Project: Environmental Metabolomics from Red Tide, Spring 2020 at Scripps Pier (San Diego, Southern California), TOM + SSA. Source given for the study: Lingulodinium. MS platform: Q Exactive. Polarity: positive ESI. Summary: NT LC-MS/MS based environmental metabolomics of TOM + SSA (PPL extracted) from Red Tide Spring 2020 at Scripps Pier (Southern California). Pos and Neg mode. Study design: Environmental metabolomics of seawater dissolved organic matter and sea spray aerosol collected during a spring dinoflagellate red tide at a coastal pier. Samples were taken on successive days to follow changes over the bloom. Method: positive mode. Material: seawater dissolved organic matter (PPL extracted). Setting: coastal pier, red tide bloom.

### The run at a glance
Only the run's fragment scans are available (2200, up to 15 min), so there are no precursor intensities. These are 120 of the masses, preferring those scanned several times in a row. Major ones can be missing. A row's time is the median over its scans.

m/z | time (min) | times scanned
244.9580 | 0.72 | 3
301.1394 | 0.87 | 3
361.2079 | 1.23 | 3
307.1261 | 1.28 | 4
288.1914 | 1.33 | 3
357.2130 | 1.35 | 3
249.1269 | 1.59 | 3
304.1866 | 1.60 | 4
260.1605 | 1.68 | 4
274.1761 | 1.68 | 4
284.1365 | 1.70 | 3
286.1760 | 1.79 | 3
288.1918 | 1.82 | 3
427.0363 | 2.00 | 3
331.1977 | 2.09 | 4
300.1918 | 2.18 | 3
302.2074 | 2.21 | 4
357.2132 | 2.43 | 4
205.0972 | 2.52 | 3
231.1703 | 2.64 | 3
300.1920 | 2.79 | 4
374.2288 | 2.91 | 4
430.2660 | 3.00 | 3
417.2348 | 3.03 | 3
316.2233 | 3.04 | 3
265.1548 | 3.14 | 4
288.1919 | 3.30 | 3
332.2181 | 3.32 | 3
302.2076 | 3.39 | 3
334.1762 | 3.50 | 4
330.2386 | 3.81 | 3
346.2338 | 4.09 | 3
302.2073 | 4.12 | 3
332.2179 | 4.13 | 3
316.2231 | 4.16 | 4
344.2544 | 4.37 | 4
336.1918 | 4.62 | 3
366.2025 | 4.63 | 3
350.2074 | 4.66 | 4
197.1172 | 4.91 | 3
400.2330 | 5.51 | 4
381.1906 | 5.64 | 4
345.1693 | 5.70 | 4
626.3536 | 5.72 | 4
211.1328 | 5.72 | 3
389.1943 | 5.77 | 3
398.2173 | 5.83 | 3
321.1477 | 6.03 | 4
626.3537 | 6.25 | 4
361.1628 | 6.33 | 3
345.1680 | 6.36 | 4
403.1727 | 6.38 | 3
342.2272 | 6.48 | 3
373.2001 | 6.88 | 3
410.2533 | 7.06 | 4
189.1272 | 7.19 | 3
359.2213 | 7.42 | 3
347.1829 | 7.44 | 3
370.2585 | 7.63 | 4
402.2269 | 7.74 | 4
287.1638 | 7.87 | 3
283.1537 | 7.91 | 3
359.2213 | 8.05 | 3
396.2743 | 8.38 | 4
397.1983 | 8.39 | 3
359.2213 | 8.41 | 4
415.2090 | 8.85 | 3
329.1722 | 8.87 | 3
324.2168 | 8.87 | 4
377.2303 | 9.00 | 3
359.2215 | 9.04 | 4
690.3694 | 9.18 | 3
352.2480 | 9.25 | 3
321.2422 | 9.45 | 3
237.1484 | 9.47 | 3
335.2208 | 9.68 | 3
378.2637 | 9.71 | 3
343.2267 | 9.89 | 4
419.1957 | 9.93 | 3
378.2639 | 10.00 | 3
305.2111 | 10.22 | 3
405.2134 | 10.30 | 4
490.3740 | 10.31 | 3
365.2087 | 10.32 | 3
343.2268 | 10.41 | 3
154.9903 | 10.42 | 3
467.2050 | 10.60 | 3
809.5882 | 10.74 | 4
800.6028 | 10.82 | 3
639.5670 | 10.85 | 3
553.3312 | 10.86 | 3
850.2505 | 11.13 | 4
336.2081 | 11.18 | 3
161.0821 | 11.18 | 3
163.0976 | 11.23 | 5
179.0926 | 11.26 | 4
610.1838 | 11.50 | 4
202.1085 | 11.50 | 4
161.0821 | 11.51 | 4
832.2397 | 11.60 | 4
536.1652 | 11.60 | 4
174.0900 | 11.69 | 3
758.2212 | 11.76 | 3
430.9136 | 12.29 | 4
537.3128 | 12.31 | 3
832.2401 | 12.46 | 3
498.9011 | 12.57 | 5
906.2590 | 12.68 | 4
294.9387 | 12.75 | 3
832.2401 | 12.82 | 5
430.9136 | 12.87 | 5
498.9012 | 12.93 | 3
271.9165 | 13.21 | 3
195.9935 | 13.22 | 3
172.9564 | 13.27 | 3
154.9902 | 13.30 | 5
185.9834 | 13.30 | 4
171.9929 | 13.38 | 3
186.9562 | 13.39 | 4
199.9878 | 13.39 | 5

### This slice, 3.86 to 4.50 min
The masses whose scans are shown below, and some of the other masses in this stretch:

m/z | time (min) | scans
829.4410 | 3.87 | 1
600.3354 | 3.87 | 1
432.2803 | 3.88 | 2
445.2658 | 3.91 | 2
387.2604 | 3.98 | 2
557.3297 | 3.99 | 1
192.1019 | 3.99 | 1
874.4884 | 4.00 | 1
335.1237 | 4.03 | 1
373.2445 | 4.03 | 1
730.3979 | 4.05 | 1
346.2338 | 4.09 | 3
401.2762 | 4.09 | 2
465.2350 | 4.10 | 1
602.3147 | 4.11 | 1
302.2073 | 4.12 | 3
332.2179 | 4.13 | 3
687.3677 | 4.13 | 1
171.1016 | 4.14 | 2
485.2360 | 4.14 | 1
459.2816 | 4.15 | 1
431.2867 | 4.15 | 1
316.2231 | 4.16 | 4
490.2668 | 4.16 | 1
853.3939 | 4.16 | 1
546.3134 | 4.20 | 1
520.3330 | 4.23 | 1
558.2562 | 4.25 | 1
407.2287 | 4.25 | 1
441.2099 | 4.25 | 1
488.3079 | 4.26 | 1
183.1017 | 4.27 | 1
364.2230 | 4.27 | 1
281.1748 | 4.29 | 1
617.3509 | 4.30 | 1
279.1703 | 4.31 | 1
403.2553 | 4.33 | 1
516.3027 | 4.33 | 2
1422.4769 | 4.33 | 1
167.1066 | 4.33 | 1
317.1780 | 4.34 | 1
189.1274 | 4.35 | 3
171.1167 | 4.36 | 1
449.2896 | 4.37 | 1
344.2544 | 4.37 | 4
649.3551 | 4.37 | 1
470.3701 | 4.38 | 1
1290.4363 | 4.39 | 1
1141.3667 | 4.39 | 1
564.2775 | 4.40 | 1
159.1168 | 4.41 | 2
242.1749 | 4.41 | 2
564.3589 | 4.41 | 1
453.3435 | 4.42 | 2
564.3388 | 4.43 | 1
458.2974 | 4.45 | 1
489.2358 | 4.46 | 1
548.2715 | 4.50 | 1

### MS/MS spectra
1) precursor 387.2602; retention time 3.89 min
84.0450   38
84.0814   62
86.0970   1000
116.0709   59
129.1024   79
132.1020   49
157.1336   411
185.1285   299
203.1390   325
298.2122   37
Likely formula C18H34N4O5 ([M+H]+, ion C18H35N4O5+). Confidence 0.96. Likely class: Polypeptides.
Ranked candidates for C18H34N4O5 [M+H]+: CCC(C)C(N)C(=O)NC(C)C(=O)NC(C)C(=O)NC(C(=O)O)C(C)CC (0.05); CC(C)CC(N)C(=O)NC(C)C(=O)NC(C)C(=O)NC(CC(C)C)C(=O)O (in silico) (0.04); CC(C)CC(NC(=O)C(C)NC(=O)C(CC(C)C)NC(=O)C(C)N)C(=O)O (0.04); other (0.87)
Peaks: 203.1390 C9H19N2O3+; 185.1285 C9H17N2O2+; 157.1336 C8H17N2O+; 132.1020 C6H14NO2+; 129.1024 C6H13N2O+; 116.0709 C5H10NO2+; 86.0970 C5H12N+; 84.0814 C5H10N+

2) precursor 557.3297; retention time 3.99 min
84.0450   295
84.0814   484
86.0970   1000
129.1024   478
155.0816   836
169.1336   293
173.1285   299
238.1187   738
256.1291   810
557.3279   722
Tentative composition C25H45N6O8+. Confidence 0.65.
Peaks: 557.3279 C25H45N6O8+ precursor; 256.1291 C11H18N3O4+; 238.1187 C11H16N3O3+; 173.1285 C8H17N2O2+; 169.1336 C9H17N2O+; 155.0816 C7H11N2O2+; 129.1024 C6H13N2O+; 86.0970 C5H12N+; 84.0814 C5H10N+; 84.0450 C4H6NO+

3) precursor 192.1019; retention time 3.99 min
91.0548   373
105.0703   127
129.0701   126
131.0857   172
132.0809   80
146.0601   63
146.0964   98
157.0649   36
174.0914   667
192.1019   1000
The ion is C11H14NO2+. Confidence 1.00.
Peaks: 192.1019 C11H14NO2+ precursor; 174.0914 C11H12NO+ loss of H2O; 157.0649 C11H9O+ loss of H2O + NH3; 146.0964 C10H12N+ loss of CH2O2; 146.0601 C9H8NO+ loss of C2H6O; 132.0809 C9H10N+ loss of C2H4O2; 131.0857 C10H11+ loss of CH3NO2; 129.0701 C10H9+ loss of CH5NO2; 105.0703 C8H9+ loss of C3H5NO2; 91.0548 C7H7+

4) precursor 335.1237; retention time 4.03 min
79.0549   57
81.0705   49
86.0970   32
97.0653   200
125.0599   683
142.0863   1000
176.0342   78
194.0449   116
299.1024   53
Tentative composition C16H19N2O6+. Confidence 0.80.
Peaks: 299.1024 C16H15N2O4+ loss of 2 H2O; 194.0449 C9H8NO4+; 176.0342 C9H6NO3+; 142.0863 C7H12NO2+; 125.0599 C7H9O2+; 97.0653 C6H9O+; 81.0705 C6H9+; 79.0549 C6H7+

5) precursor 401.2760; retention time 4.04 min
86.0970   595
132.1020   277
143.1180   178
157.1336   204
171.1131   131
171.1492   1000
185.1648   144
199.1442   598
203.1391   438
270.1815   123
Likely formula C19H36N4O5 ([M+H]+, ion C19H37N4O5+). Confidence 0.95.
Peaks: 270.1815 C13H24N3O3+; 203.1391 C9H19N2O3+; 199.1442 C10H19N2O2+; 185.1648 C10H21N2O+; 171.1492 C9H19N2O+; 171.1131 C8H15N2O2+; 157.1336 C8H17N2O+; 143.1180 C7H15N2O+; 132.1020 C6H14NO2+; 86.0970 C5H12N+

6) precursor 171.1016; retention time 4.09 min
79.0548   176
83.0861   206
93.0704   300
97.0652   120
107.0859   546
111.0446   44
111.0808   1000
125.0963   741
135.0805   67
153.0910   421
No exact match. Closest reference: 3-phenyllactic acid, O=C(O)C(O)Cc1ccccc1 ([M+H]+ 167.0703), shifted by +4.0313 (+H4). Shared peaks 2, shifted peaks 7. Ion C9H15O3+, neutral C9H14O3. Probably four more hydrogens; the site is not known. Treat the relationship as a lead only.
Peaks: 153.0910 C9H13O2+ loss of H2O; 135.0805 C9H11O+ loss of 2 H2O; 125.0963 C8H13O+ loss of CH2O2; 111.0808 C7H11O+ loss of C2H4O2; 107.0859 C8H11+ loss of CH2O2 + H2O; 93.0704 C7H9+ loss of C2H6O3; 83.0861 C6H11+ loss of C3H4O3; 79.0548 C6H7+ loss of C3H8O3

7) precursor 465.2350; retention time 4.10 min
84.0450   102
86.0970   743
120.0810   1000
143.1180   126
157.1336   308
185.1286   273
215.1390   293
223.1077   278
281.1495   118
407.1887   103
Likely formula C22H32N4O7 ([M+H]+, ion C22H33N4O7+). Confidence 0.94. Likely class: Polypeptides.
Peaks: 281.1495 C14H21N2O4+; 223.1077 C11H15N2O3+; 215.1390 C10H19N2O3+; 185.1286 C9H17N2O2+; 157.1336 C8H17N2O+; 143.1180 C7H15N2O+; 120.0810 C8H10N+; 86.0970 C5H12N+; 84.0450 C4H6NO+

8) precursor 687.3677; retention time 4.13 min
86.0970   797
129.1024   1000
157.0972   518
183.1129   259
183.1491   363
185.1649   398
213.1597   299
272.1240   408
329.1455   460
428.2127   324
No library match. No formula scored well. Small ions: 157.0972 C7H13N2O2+, 129.1024 C6H13N2O+, 86.0970 C5H12N+.

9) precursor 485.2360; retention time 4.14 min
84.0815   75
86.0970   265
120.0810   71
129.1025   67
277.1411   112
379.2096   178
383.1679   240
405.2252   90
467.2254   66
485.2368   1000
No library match. No formula scored well. Losses from the precursor: H2O to 467.2254. Small ions: 129.1025 C6H13N2O+, 120.0810 C8H10N+.

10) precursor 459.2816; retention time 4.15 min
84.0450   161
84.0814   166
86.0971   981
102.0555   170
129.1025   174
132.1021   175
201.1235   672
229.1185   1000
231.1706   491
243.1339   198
Likely formula C21H38N4O7 ([M+H]+, ion C21H39N4O7+). Confidence 0.99.
Peaks: 243.1339 C11H19N2O4+; 231.1706 C11H23N2O3+; 229.1185 C10H17N2O4+; 201.1235 C9H17N2O3+; 132.1021 C6H14NO2+; 129.1025 C6H13N2O+; 102.0555 C4H8NO2+; 86.0971 C5H12N+; 84.0814 C5H10N+; 84.0450 C4H6NO+

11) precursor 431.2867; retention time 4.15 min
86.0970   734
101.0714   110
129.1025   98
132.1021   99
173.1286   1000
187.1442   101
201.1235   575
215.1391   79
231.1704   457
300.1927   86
Likely formula C20H38N4O6 ([M+H]+, ion C20H39N4O6+). Confidence 0.95.
Peaks: 300.1927 C14H26N3O4+; 231.1704 C11H23N2O3+; 215.1391 C10H19N2O3+; 201.1235 C9H17N2O3+; 187.1442 C9H19N2O2+; 173.1286 C8H17N2O2+; 132.1021 C6H14NO2+; 129.1025 C6H13N2O+; 101.0714 C4H9N2O+; 86.0970 C5H12N+

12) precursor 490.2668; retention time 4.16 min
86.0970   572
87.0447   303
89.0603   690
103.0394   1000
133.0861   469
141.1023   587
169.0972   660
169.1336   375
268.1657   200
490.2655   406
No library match. No formula scored well. Small ions: 169.1336 C9H17N2O+, 169.0972 C8H13N2O2+, 141.1023 C7H13N2O+, 133.0861 C6H13O3+, 103.0394 C4H7O3+, 89.0603 C4H9O2+, 86.0970 C5H12N+.

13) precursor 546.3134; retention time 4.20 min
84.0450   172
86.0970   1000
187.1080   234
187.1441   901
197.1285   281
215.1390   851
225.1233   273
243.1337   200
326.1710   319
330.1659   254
Likely formula C24H43N5O9 ([M+H]+, ion C24H44N5O9+). Confidence 0.94.
Peaks: 330.1659 C14H24N3O6+; 326.1710 C15H24N3O5+; 243.1337 C11H19N2O4+; 225.1233 C11H17N2O3+; 215.1390 C10H19N2O3+; 197.1285 C10H17N2O2+; 187.1441 C9H19N2O2+; 187.1080 C8H15N2O3+; 86.0970 C5H12N+; 84.0450 C4H6NO+

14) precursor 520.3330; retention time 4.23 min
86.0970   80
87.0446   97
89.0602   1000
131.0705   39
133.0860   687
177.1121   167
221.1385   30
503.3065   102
The ion is C22H50NO12+. Confidence 0.98. Likely class: Organooxygen compounds.
Peaks: 503.3065 C22H47O12+ loss of NH3; 177.1121 C8H17O4+; 133.0860 C6H13O3+; 89.0602 C4H9O2+; 87.0446 C4H7O2+

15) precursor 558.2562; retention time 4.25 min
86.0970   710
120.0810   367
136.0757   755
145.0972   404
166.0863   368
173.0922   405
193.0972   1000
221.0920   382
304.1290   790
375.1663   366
Likely formula C27H35N5O8 ([M+H]+, ion C27H36N5O8+). Confidence 0.98. Likely class: Carboxylic acids and derivatives.
Ranked candidates for C27H35N5O8 [M+H]+: CC(NC(=O)C(NC(=O)C(Cc1ccc(O)cc1)NC(=O)CN)C(C)O)C(=O)NC(Cc1ccccc1)C(=O)O (in silico) (0.21); other (0.79)
Peaks: 375.1663 C18H23N4O5+; 304.1290 C15H18N3O4+; 221.0920 C11H13N2O3+; 193.0972 C10H13N2O2+; 173.0922 C7H13N2O3+; 166.0863 C9H12NO2+; 145.0972 C6H13N2O2+; 136.0757 C8H10NO+; 120.0810 C8H10N+; 86.0970 C5H12N+

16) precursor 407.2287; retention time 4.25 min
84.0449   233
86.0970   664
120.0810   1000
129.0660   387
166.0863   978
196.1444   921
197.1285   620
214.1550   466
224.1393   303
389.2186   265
Likely formula C20H30N4O5 ([M+H]+, ion C20H31N4O5+). Confidence 1.00. Likely class: Polypeptides.
Ranked candidates for C20H30N4O5 [M+H]+: Gln-Leu-Phe, CC(C)CC(NC(=O)C(N)CCC(N)=O)C(=O)NC(Cc1ccccc1)C(=O)O (0.43); Gln-Ile-Phe, CCC(C)C(NC(=O)C(N)CCC(N)=O)C(=O)NC(Cc1ccccc1)C(=O)O (0.12); other (0.45)
Peaks: 389.2186 C20H29N4O4+ loss of H2O; 224.1393 C11H18N3O2+; 214.1550 C10H20N3O2+; 197.1285 C10H17N2O2+; 196.1444 C10H18N3O+; 166.0863 C9H12NO2+; 129.0660 C5H9N2O2+; 120.0810 C8H10N+; 86.0970 C5H12N+; 84.0449 C4H6NO+

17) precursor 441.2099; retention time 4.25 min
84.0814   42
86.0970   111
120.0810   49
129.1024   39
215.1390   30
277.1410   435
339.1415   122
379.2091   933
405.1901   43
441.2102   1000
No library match. No formula scored well. Small ions: 120.0810 C8H10N+, 86.0970 C5H12N+.

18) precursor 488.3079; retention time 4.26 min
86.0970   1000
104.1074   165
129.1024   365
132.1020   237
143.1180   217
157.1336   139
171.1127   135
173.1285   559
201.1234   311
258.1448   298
Likely formula C22H41N5O7 ([M+H]+, ion C22H42N5O7+). Confidence 0.94.
Peaks: 258.1448 C11H20N3O4+; 201.1234 C9H17N2O3+; 173.1285 C8H17N2O2+; 171.1127 C8H15N2O2+; 157.1336 C8H17N2O+; 143.1180 C7H15N2O+; 132.1020 C6H14NO2+; 129.1024 C6H13N2O+; 104.1074 C5H14NO+; 86.0970 C5H12N+

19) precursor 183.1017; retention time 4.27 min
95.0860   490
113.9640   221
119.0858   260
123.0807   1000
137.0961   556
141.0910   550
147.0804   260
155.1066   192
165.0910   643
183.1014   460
The ion is C10H15O3+. Confidence 1.00.
Peaks: 183.1014 C10H15O3+ precursor; 165.0910 C10H13O2+ loss of H2O; 155.1066 C9H15O2+ loss of CO; 147.0804 C10H11O+ loss of 2 H2O; 141.0910 C8H13O2+ loss of C2H2O; 137.0961 C9H13O+ loss of CH2O2; 123.0807 C8H11O+ loss of C2H4O2; 119.0858 C9H11+ loss of CH2O2 + H2O; 95.0860 C7H11+ loss of C3H4O3

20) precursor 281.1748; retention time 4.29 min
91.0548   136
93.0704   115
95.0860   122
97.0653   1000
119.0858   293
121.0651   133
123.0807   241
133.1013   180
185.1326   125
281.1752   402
Likely formula C16H24O4 ([M+H]+, ion C16H25O4+). Confidence 0.72.
Ranked candidates for C16H24O4 [M+H]+: CC1CCCC=CC2CC(O)CC2C(O)C=CC(=O)O1 (0.10); C=C1C(C)OC2OC3(C)CCC4C(C)CCC1C24OO3 (0.10); CC1CCC2C(C)C(=O)CC3OC4(C)CCC1C32OO4 (0.05); other (0.75)
Peaks: 281.1752 C16H25O4+ precursor; 185.1326 C14H17+; 133.1013 C10H13+; 123.0807 C8H11O+; 121.0651 C8H9O+; 119.0858 C9H11+; 97.0653 C6H9O+; 95.0860 C7H11+; 93.0704 C7H9+; 91.0548 C7H7+

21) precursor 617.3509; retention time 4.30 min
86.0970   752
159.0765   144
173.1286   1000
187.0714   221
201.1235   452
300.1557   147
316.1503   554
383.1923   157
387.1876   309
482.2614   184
Likely formula C27H48N6O10 ([M+H]+, ion C27H49N6O10+). Confidence 0.95. Likely class: Carboxylic acids and derivatives.
Peaks: 482.2614 C22H36N5O7+; 387.1876 C16H27N4O7+; 316.1503 C13H22N3O6+; 300.1557 C13H22N3O5+; 201.1235 C9H17N2O3+; 187.0714 C7H11N2O4+; 173.1286 C8H17N2O2+; 159.0765 C6H11N2O3+; 86.0970 C5H12N+

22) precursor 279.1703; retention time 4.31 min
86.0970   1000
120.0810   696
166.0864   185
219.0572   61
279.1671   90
The ion is C15H23N2O3+. Confidence 1.00. Likely class: Carboxylic acids and derivatives. May be an in-source fragment.
Peaks: 166.0864 C9H12NO2+; 120.0810 C8H10N+; 86.0970 C5H12N+

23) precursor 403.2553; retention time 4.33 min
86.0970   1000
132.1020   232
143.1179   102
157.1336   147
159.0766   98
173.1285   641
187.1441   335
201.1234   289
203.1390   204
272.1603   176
Tentative composition C18H35N4O6+. Confidence 0.60.
Peaks: 272.1603 C12H22N3O4+; 203.1390 C9H19N2O3+; 201.1234 C9H17N2O3+; 187.1441 C9H19N2O2+; 173.1285 C8H17N2O2+; 159.0766 C6H11N2O3+; 157.1336 C8H17N2O+; 143.1179 C7H15N2O+; 132.1020 C6H14NO2+; 86.0970 C5H12N+

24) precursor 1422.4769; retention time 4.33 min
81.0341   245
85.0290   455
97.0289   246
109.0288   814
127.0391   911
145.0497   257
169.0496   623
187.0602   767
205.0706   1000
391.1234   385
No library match. No formula scored well. Small ions: 169.0496 C8H9O4+, 145.0497 C6H9O4+, 127.0391 C6H7O3+, 109.0288 C6H5O2+, 97.0289 C5H5O2+, 85.0290 C4H5O2+.

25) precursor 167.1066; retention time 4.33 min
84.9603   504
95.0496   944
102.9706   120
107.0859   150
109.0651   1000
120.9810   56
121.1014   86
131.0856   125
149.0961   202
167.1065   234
The ion is C10H15O2+. Confidence 1.00.
Peaks: 167.1065 C10H15O2+ precursor; 149.0961 C10H13O+ loss of H2O; 131.0856 C10H11+ loss of 2 H2O; 121.1014 C9H13+ loss of CH2O2; 109.0651 C7H9O+ loss of C3H6O; 107.0859 C8H11+ loss of C2H4O2; 95.0496 C6H7O+ loss of C4H8O

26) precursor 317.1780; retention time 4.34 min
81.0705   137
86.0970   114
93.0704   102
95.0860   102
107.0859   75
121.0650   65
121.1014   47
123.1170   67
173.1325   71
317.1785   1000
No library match. No formula scored well. Small ions: 173.1325 C13H17+, 123.1170 C9H15+, 121.1014 C9H13+, 107.0859 C8H11+, 95.0860 C7H11+, 93.0704 C7H9+, 86.0970 C5H12N+.

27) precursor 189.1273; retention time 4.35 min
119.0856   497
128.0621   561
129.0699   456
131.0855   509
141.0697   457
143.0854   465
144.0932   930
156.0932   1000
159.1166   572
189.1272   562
The ion is C13H17O+. Confidence 1.00.
Peaks: 189.1272 C13H17O+ precursor; 159.1166 C12H15+ loss of CH2O; 156.0932 C12H12+•; 144.0932 C11H12+•; 143.0854 C11H11+ loss of C2H6O; 141.0697 C11H9+; 131.0855 C10H11+ loss of C3H6O; 129.0699 C10H9+ loss of C3H8O; 128.0621 C10H8+•; 119.0856 C9H11+ loss of C4H6O

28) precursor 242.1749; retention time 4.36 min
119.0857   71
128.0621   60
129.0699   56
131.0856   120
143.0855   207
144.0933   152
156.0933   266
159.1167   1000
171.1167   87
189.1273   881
Likely formula C13H20O3 ([M+NH4]+, ion C13H24NO3+). Confidence 0.84.
Ranked candidates for C13H20O3 [M+NH4]+: 2-[3,5-bis(2-hydroxyethyl)-4-methylphenyl]ethanol, Cc1c(CCO)cc(CCO)cc1CCO (0.23); other (0.77)
Peaks: 189.1273 C13H17O+ loss of 2 H2O + NH3; 171.1167 C13H15+; 159.1167 C12H15+; 156.0933 C12H12+•; 144.0933 C11H12+•; 143.0855 C11H11+; 131.0856 C10H11+; 129.0699 C10H9+; 119.0857 C9H11+

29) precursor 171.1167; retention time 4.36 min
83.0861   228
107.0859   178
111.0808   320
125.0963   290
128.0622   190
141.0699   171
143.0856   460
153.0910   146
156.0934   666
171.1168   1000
Tentative composition C13H15+. Confidence 0.82.
Peaks: 171.1168 C13H15+ precursor; 156.0934 C12H12+•; 143.0856 C11H11+ loss of C2H4; 141.0699 C11H9+ loss of C2H6; 128.0622 C10H8+•; 107.0859 C8H11+ loss of C5H4; 83.0861 C6H11+ loss of C7H4

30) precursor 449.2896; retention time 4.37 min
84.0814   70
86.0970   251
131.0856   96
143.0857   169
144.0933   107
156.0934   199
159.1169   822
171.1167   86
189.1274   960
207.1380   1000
Comes out with scan 28, and the two masses fit one molecule, C13H20O3, as [M+NH4]+ there and [2M+H]+ here. Without that clue: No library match. No formula scored well. Small ions: 171.1167 C13H15+, 159.1169 C12H15+, 143.0857 C11H11+, 131.0856 C10H11+, 86.0970 C5H12N+.

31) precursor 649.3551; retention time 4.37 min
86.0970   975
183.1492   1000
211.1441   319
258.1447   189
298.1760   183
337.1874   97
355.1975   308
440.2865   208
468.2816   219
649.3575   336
Likely formula C31H48N6O9 ([M+H]+, ion C31H49N6O9+). Confidence 0.96. Likely class: Polypeptides.
Peaks: 649.3575 C31H49N6O9+ precursor; 468.2816 C22H38N5O6+; 337.1874 C16H25N4O4+; 298.1760 C14H24N3O4+; 258.1447 C11H20N3O4+; 211.1441 C11H19N2O2+; 183.1492 C10H19N2O+; 86.0970 C5H12N+

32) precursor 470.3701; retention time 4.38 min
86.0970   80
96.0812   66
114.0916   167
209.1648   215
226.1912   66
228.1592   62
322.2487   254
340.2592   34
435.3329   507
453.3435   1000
[M+NH4]+ of C24H44N4O4; best candidate, uncertain: O=C1CCCCCNC(=O)CCCCCNC(=O)CCCCCNC(=O)CCCCCN1. Confidence 0.63. Likely class: Lactams.
Ranked candidates for C24H44N4O4 [M+NH4]+: O=C1CCCCCNC(=O)CCCCCNC(=O)CCCCCNC(=O)CCCCCN1 (0.63); other (0.37)
Peaks: 453.3435 C24H45N4O4+ loss of NH3; 435.3329 C24H43N4O3+ loss of H2O + NH3; 322.2487 C18H32N3O2+; 228.1592 C12H22NO3+; 226.1912 C12H24N3O+; 209.1648 C12H21N2O+; 114.0916 C6H12NO+; 96.0812 C6H10N+; 86.0970 C5H12N+

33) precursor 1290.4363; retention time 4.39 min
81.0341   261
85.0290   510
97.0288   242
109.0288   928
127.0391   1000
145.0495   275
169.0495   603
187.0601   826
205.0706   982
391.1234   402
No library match. No formula scored well. Small ions: 169.0495 C8H9O4+, 145.0495 C6H9O4+, 127.0391 C6H7O3+, 109.0288 C6H5O2+, 97.0288 C5H5O2+, 85.0290 C4H5O2+.

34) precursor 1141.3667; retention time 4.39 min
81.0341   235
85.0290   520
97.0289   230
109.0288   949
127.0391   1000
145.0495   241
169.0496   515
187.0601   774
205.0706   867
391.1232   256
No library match. No formula scored well. Small ions: 169.0496 C8H9O4+, 145.0495 C6H9O4+, 127.0391 C6H7O3+, 109.0288 C6H5O2+, 97.0289 C5H5O2+, 85.0290 C4H5O2+.

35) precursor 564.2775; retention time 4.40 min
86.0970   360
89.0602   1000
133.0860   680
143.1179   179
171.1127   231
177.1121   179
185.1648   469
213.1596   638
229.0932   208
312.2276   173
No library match. No formula scored well. Small ions: 171.1127 C8H15N2O2+, 143.1179 C7H15N2O+, 133.0860 C6H13O3+, 89.0602 C4H9O2+, 86.0970 C5H12N+.

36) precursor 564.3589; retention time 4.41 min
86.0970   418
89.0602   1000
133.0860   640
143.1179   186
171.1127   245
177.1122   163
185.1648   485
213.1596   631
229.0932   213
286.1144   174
Tentative composition C24H54NO13+. Confidence 0.84. Likely class: Organooxygen compounds.
Peaks: 286.1144 C9H20NO9+; 177.1122 C8H17O4+; 133.0860 C6H13O3+; 89.0602 C4H9O2+

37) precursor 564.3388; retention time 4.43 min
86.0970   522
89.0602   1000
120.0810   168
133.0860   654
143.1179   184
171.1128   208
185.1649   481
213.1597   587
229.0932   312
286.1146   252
Likely formula C28H45N5O7 ([M+H]+, ion C28H46N5O7+). Confidence 0.78.
Peaks: 286.1146 C10H16N5O5+; 229.0932 C8H13N4O4+; 213.1597 C11H21N2O2+; 185.1649 C10H21N2O+; 171.1128 C8H15N2O2+; 143.1179 C7H15N2O+; 120.0810 C8H10N+; 86.0970 C5H12N+

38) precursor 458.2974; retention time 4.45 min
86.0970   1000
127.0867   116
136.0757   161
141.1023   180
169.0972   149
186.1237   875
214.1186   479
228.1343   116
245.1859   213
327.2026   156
Likely formula C21H39N5O6 ([M+H]+, ion C21H40N5O6+). Confidence 0.98.
Peaks: 327.2026 C15H27N4O4+; 245.1859 C12H25N2O3+; 228.1343 C10H18N3O3+; 214.1186 C9H16N3O3+; 186.1237 C8H16N3O2+; 169.0972 C8H13N2O2+; 141.1023 C7H13N2O+; 136.0757 C8H10NO+; 127.0867 C6H11N2O+; 86.0970 C5H12N+

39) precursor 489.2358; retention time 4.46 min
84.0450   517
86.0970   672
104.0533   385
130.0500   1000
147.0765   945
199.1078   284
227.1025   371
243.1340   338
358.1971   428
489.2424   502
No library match. No formula scored well. Small ions: 147.0765 C5H11N2O3+, 130.0500 C5H8NO3+, 86.0970 C5H12N+.

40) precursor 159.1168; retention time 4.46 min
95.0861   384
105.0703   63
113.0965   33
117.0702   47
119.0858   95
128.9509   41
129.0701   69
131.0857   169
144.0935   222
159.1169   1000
The ion is C12H15+. Confidence 1.00.
Peaks: 159.1169 C12H15+ precursor; 144.0935 C11H12+•; 131.0857 C10H11+ loss of C2H4; 129.0701 C10H9+ loss of C2H6; 119.0858 C9H11+ loss of C3H4; 117.0702 C9H9+ loss of C3H6; 105.0703 C8H9+ loss of C4H6; 95.0861 C7H11+ loss of C5H4

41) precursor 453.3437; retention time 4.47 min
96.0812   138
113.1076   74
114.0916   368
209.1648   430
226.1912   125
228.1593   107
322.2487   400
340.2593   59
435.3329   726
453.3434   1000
Appears at about the same time as scan 32, and the two masses fit one molecule, C24H44N4O4, as [M+NH4]+ there and [M+H]+ here. The ion is then C24H45N4O4+.
Peaks: 453.3434 C24H45N4O4+ precursor; 435.3329 C24H43N4O3+ loss of H2O; 340.2593 C18H34N3O3+; 322.2487 C18H32N3O2+; 228.1593 C12H22NO3+; 226.1912 C12H24N3O+; 209.1648 C12H21N2O+; 114.0916 C6H12NO+; 113.1076 C6H13N2+; 96.0812 C6H10N+

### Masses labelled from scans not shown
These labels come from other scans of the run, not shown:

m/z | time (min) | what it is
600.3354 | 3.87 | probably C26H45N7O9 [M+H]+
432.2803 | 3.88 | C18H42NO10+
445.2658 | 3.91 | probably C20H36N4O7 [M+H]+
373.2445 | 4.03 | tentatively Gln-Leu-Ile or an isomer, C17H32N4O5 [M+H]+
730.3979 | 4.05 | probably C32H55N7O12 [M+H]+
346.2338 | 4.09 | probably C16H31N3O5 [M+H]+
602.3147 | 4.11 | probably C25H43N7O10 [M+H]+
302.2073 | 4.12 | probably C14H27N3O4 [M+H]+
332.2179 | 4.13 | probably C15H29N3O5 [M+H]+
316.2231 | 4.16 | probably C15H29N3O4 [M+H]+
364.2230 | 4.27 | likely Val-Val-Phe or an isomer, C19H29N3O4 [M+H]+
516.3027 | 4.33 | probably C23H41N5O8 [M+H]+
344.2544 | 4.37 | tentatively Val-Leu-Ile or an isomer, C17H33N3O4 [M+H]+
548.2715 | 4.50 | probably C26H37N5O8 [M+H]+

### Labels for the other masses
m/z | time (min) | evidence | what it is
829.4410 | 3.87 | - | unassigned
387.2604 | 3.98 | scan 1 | probably C18H34N4O5 [M+H]+
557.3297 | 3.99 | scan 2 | tentatively C25H45N6O8+
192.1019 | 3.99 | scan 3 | C11H14NO2+
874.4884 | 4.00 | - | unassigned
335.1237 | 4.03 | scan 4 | tentatively C16H19N2O6+
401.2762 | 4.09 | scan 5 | probably C19H36N4O5 [M+H]+
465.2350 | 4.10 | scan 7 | probably C22H32N4O7 [M+H]+
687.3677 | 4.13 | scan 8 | unassigned
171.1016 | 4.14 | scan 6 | probably C9H14O3 [M+H]+
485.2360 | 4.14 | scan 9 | unassigned
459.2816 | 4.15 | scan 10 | probably C21H38N4O7 [M+H]+
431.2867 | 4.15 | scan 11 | probably C20H38N4O6 [M+H]+
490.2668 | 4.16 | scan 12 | unassigned
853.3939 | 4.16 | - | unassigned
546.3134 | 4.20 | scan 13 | probably C24H43N5O9 [M+H]+
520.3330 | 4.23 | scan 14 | C22H50NO12+
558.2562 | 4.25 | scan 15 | probably C27H35N5O8 [M+H]+
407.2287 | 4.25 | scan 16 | probably C20H30N4O5 [M+H]+
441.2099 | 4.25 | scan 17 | unassigned
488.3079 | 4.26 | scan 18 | probably C22H41N5O7 [M+H]+
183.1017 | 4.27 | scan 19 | C10H15O3+
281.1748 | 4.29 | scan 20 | probably C16H24O4 [M+H]+
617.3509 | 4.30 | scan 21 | probably C27H48N6O10 [M+H]+
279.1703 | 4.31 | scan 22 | C15H23N2O3+
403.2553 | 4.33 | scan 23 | tentatively C18H35N4O6+
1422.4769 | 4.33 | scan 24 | unassigned
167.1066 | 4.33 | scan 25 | C10H15O2+
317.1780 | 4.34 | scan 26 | unassigned
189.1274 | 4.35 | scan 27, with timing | probably [M+H-2H2O]+ of the molecule that gives 242.1749 (C13H20O3)
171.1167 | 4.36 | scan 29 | tentatively C13H15+
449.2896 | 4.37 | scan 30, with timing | probably [2M+H]+ of the molecule that gives 242.1749 (C13H20O3)
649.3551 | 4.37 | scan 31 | probably C31H48N6O9 [M+H]+
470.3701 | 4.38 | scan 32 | tentatively O=C1CCCCCNC(=O)CCCCCNC(=O)CCCCCNC(=O)CCCCCN1, C24H44N4O4 [M+NH4]+, usually a lab contaminant
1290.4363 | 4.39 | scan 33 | unassigned
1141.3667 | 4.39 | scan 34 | unassigned
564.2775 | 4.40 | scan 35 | unassigned
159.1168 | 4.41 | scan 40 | C12H15+
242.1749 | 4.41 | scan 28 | probably C13H20O3 [M+NH4]+
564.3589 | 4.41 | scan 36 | tentatively C24H54NO13+
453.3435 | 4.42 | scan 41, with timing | probably [M+H]+ of the molecule that gives 470.3701 (tentatively O=C1CCCCCNC(=O)CCCCCNC(=O)CCCCCNC(=O)CCCCCN1), usually a lab contaminant
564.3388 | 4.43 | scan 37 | probably C28H45N5O7 [M+H]+
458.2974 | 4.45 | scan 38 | probably C21H39N5O6 [M+H]+
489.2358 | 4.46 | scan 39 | unassigned

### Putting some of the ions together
- At 4.38 min, 2 masses probably come from one molecule, tentatively O=C1CCCCCNC(=O)CCCCCNC(=O)CCCCCNC(=O)CCCCCN1 (C24H44N4O4), usually a lab contaminant: 470.3701 [M+NH4]+ and 453.3435 [M+H]+.
- At 4.41 min, 3 masses probably come from one molecule, C13H20O3: 242.1749 [M+NH4]+, 189.1274 [M+H-2H2O]+ and 449.2896 [2M+H]+.